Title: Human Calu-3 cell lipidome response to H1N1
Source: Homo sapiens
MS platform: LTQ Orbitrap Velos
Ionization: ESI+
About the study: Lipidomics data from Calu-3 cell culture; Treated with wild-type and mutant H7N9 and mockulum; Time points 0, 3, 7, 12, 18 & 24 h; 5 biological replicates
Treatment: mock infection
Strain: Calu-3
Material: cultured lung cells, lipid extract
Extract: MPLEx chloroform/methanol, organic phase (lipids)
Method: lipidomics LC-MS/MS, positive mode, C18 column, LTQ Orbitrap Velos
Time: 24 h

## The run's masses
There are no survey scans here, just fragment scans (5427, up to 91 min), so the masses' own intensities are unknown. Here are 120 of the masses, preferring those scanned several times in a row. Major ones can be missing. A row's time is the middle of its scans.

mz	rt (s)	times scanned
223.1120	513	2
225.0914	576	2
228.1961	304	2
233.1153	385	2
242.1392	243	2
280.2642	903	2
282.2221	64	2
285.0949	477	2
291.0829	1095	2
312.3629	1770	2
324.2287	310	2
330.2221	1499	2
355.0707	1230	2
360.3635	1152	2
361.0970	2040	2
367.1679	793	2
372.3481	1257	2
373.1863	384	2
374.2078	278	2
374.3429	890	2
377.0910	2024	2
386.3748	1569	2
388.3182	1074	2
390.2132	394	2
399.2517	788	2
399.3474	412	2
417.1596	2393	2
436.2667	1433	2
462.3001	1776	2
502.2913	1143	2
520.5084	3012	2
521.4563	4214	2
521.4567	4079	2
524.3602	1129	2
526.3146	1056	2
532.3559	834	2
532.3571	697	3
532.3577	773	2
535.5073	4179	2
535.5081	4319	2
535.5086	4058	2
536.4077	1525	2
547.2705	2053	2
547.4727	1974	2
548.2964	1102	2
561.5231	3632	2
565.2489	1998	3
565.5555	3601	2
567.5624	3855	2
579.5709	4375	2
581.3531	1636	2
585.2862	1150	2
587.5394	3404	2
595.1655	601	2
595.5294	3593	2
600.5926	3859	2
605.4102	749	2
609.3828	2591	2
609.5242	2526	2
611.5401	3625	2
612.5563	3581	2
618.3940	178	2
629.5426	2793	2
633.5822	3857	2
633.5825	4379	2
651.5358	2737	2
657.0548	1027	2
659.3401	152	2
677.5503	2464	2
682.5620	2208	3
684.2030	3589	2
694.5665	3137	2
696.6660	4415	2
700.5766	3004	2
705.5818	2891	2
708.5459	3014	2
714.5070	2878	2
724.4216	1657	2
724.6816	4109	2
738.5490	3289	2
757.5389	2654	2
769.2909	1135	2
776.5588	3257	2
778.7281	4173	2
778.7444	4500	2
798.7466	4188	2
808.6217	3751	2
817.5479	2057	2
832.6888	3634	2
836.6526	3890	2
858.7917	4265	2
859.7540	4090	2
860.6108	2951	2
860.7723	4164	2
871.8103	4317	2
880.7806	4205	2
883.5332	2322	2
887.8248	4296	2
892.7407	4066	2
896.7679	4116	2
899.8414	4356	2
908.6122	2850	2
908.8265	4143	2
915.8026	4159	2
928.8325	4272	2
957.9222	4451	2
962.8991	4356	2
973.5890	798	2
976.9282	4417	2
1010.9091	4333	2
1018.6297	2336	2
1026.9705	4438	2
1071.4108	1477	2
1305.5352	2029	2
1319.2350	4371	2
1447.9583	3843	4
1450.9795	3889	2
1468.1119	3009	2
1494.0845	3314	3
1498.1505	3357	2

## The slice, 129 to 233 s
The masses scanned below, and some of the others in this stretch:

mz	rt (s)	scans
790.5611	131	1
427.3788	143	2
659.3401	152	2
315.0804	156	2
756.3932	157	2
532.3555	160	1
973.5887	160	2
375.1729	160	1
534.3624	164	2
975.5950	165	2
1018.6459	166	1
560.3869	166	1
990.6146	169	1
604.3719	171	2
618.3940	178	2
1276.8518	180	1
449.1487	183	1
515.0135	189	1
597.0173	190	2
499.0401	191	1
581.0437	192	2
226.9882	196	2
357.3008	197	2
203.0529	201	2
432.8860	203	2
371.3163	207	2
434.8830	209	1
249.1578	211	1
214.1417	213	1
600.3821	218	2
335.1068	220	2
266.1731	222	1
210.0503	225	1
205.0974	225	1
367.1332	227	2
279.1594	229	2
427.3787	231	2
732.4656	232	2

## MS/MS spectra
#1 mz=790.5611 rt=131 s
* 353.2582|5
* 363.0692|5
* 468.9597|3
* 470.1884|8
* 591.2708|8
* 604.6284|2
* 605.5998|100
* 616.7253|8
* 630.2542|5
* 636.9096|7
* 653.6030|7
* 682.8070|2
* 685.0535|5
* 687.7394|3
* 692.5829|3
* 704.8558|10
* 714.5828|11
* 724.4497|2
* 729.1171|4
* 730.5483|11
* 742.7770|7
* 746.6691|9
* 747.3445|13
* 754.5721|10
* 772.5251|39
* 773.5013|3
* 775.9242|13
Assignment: Best ion formula, uncertain: C42H81NO10P+. Likely class: Glycerophospholipids.
Annotated peaks:
772.5251: C42H77O10P+•

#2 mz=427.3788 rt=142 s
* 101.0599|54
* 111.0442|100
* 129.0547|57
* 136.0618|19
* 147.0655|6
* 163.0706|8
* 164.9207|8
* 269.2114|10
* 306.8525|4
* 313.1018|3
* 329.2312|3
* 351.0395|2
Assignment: C26H51O4+; most likely C26H50O4 as [M+H]+. No structure assigned. Likely class: Fatty Acyls.
Structure candidates for C26H50O4 [M+H]+, most likely first:
bis(8-methylnonyl) hexanedioate, CC(C)CCCCCCCOC(=O)CCCCC(=O)OCCCCCCCC(C)C, p=0.21
didecyl hexanedioate, CCCCCCCCCCOC(=O)CCCCC(=O)OCCCCCCCCCC, p=0.08
bis(5-methyl-2-propan-2-ylhexyl) hexanedioate, CC(C)CCC(COC(=O)CCCCC(=O)OCC(CCC(C)C)C(C)C)C(C)C, p=0.03
something else, p=0.68
Annotated peaks:
101.0599: C5H9O2+
111.0442: C6H7O2+
129.0547: C6H9O3+
147.0655: C6H11O4+
269.2114: C16H29O3+

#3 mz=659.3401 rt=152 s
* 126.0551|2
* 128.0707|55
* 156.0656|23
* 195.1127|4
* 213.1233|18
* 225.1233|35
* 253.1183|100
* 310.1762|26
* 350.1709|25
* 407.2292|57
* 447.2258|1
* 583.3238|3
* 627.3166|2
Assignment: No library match. Formula candidates: C31H51N2O13+, score 0.09.

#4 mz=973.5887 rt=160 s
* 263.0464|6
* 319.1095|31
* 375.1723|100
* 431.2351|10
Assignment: Best ion formula, uncertain: C58H87O8P2+.
Annotated peaks:
263.0464: C13H12O4P+
319.1095: C17H20O4P+
375.1723: C21H28O4P+

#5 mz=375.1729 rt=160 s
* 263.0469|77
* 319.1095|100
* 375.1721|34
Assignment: Best ion formula, uncertain: C21H28O4P+.
Annotated peaks:
263.0469: C13H12O4P+
319.1095: C17H20O4P+ loss of C4H8
375.1721: C21H28O4P+ precursor

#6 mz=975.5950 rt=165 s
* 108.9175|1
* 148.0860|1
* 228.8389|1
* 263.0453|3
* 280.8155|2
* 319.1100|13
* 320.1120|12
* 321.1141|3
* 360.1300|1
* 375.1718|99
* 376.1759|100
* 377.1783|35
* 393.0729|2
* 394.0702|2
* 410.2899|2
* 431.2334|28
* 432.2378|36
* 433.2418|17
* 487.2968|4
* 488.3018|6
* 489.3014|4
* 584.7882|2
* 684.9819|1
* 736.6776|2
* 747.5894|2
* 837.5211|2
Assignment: Best ion formula, uncertain: C58H87O8P2+. What was isolated is the M+2 isotope of that ion.

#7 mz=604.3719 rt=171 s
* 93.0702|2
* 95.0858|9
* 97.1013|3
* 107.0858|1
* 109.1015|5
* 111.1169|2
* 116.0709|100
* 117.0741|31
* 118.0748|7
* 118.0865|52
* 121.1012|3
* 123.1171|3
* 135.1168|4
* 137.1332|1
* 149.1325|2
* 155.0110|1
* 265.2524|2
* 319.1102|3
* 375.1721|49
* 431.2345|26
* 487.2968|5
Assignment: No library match. No formula scored well. Low-mass fragments fit 118.0865 C5H12NO2+, 116.0709 C5H10NO2+, 95.0858 C7H11+.

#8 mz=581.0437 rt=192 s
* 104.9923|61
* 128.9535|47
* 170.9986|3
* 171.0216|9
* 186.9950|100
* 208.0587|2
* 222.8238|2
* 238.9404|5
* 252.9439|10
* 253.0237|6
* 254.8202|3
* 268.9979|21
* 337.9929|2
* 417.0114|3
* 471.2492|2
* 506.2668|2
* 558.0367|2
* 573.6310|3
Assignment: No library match. Formula candidates: C15H23N2O18P2+, score 0.08.

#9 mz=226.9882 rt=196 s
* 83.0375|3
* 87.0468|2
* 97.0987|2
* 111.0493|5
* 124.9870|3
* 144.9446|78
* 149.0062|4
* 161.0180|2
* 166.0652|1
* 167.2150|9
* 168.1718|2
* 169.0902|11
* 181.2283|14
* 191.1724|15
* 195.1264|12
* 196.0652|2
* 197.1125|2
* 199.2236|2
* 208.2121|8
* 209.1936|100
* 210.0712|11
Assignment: Likely salt cluster ion: C4H7O5Na4+. A better scan would help confirm this.

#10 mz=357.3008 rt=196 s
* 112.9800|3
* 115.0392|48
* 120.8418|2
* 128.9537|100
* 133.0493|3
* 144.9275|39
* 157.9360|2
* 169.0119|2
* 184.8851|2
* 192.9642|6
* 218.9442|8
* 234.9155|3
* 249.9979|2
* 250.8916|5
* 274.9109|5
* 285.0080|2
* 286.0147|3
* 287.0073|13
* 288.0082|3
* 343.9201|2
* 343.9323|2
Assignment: C21H41O4+; most likely C21H40O4 as [M+H]+. No structure assigned. Some main peaks are unassigned, so the spectrum may be mixed.

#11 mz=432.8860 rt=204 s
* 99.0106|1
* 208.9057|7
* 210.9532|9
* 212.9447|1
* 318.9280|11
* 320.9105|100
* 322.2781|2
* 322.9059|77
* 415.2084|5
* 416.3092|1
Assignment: Reads as inorganic or metal-containing ion.

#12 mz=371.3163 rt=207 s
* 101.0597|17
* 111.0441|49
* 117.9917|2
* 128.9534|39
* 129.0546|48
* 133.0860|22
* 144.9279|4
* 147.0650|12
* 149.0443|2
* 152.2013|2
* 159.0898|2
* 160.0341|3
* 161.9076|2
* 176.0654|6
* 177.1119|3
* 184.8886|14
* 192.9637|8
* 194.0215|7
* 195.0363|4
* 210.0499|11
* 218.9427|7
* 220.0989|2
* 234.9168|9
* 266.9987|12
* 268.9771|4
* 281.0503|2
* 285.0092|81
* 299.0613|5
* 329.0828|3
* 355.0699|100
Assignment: Composition C22H43O4+; not identified further. Some main peaks are unassigned, so the spectrum may be mixed.

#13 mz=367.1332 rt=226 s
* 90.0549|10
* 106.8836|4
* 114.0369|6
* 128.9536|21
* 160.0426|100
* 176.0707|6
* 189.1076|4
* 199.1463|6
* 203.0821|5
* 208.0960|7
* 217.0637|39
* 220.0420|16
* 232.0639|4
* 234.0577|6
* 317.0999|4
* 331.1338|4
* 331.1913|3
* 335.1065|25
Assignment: Likely COC(=O)C(NC(=O)Cc1ccccc1)C1NC(C(=O)O)C(C)(C)S1 (C17H22N2O5S, [M+H]+). Likely class: Carboxylic acids and derivatives.
Structure candidates for C17H22N2O5S [M+H]+, most likely first:
COC(=O)C(NC(=O)Cc1ccccc1)C1NC(C(=O)O)C(C)(C)S1, p=0.71
something else, p=0.29
Annotated peaks:
90.0549: C3H8NO2+
114.0369: C5H8NS+
160.0426: C6H10NO2S+ (*C1NC(C(=O)O)C(C)(C)S1)
176.0707: C10H10NO2+
203.0821: C11H11N2O2+
208.0960: C11H14NO3+ (*C(NC(=O)Cc1ccccc1)C(=O)OC)
217.0637: C8H13N2O3S+
220.0420: C11H10NO2S+
232.0639: C9H14NO4S+ (*C(C(=O)OC)C1NC(C(=O)O)C(C)(C)S1)
234.0577: C12H12NO2S+
335.1065: C16H19N2O4S+ loss of CH4O

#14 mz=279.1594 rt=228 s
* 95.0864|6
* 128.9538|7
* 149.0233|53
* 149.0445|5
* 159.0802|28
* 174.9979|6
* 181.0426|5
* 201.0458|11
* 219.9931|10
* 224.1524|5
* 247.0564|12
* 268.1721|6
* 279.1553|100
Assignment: C16H23O4+; most likely C16H22O4 as [M+H]+. No structure assigned. Likely class: Benzene and substituted derivatives.
Structure candidates for C16H22O4 [M+H]+, most likely first:
Octyl hydrogen phthalate, CCCCCCCCOC(=O)c1ccccc1C(=O)O, p=0.07
Diisobutyl phthalate, CC(C)COC(=O)c1ccccc1C(=O)OCC(C)C, p=0.05
Dibutyl phthalate, CCCCOC(=O)c1ccccc1C(=O)OCCCC, p=0.05
something else, p=0.83
Annotated peaks:
95.0864: C7H11+
149.0233: C8H5O3+
159.0802: C11H11O+

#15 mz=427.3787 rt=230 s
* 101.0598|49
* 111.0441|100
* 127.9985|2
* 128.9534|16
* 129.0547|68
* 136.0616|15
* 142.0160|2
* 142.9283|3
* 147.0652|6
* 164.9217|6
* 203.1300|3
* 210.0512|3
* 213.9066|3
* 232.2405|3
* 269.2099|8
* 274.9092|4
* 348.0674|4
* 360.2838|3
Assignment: C26H51O4+; most likely C26H50O4 as [M+H]+. No structure assigned. Likely class: Fatty Acyls.
Structure candidates for C26H50O4 [M+H]+, most likely first:
bis(8-methylnonyl) hexanedioate, CC(C)CCCCCCCOC(=O)CCCCC(=O)OCCCCCCCC(C)C, p=0.21
didecyl hexanedioate, CCCCCCCCCCOC(=O)CCCCC(=O)OCCCCCCCCCC, p=0.08
bis(5-methyl-2-propan-2-ylhexyl) hexanedioate, CC(C)CCC(COC(=O)CCCCC(=O)OCC(CCC(C)C)C(C)C)C(C)C, p=0.03
something else, p=0.68
Annotated peaks:
101.0598: C5H9O2+
111.0441: C6H7O2+
129.0547: C6H9O3+
147.0652: C6H11O4+
269.2099: C16H29O3+

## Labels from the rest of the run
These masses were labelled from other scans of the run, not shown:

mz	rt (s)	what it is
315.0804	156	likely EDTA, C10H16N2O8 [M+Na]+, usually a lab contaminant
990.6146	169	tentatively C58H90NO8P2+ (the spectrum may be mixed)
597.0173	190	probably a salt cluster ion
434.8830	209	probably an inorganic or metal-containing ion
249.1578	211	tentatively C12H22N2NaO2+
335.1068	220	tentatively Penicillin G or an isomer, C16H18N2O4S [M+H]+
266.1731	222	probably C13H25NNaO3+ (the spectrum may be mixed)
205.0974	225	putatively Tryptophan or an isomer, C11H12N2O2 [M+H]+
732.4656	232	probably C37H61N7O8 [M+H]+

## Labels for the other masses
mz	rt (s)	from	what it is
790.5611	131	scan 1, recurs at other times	tentatively C42H81NO10P+ (perhaps background, or a peak's tail)
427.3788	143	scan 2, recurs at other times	probably C26H50O4 [M+H]+ (perhaps background, or a peak's tail)
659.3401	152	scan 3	unassigned
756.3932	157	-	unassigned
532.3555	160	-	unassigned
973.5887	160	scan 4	tentatively C58H87O8P2+
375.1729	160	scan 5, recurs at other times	tentatively C21H28O4P+ (perhaps background, or a peak's tail)
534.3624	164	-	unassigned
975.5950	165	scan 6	perhaps an isotope peak of C58H87O8P2+
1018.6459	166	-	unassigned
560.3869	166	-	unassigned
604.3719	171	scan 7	unassigned
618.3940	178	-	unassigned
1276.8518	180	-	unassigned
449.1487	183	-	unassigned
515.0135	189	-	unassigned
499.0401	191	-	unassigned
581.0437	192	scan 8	unassigned
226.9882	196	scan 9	probably a salt cluster ion
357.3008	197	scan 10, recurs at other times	probably C21H40O4 [M+H]+ (the spectrum may be mixed) (perhaps background, or a peak's tail)
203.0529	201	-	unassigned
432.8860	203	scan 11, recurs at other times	probably an inorganic or metal-containing ion (perhaps background, or a peak's tail)
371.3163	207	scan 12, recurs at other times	probably C22H43O4+ (the spectrum may be mixed) (perhaps background, or a peak's tail)
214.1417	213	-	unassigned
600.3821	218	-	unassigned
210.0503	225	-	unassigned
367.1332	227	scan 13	likely COC(=O)C(NC(=O)Cc1ccccc1)C1NC(C(=O)O)C(C)(C)S1, C17H22N2O5S [M+H]+
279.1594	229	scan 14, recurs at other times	probably C16H22O4 [M+H]+ (perhaps background, or a peak's tail)
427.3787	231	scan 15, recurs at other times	probably C26H50O4 [M+H]+ (perhaps background, or a peak's tail)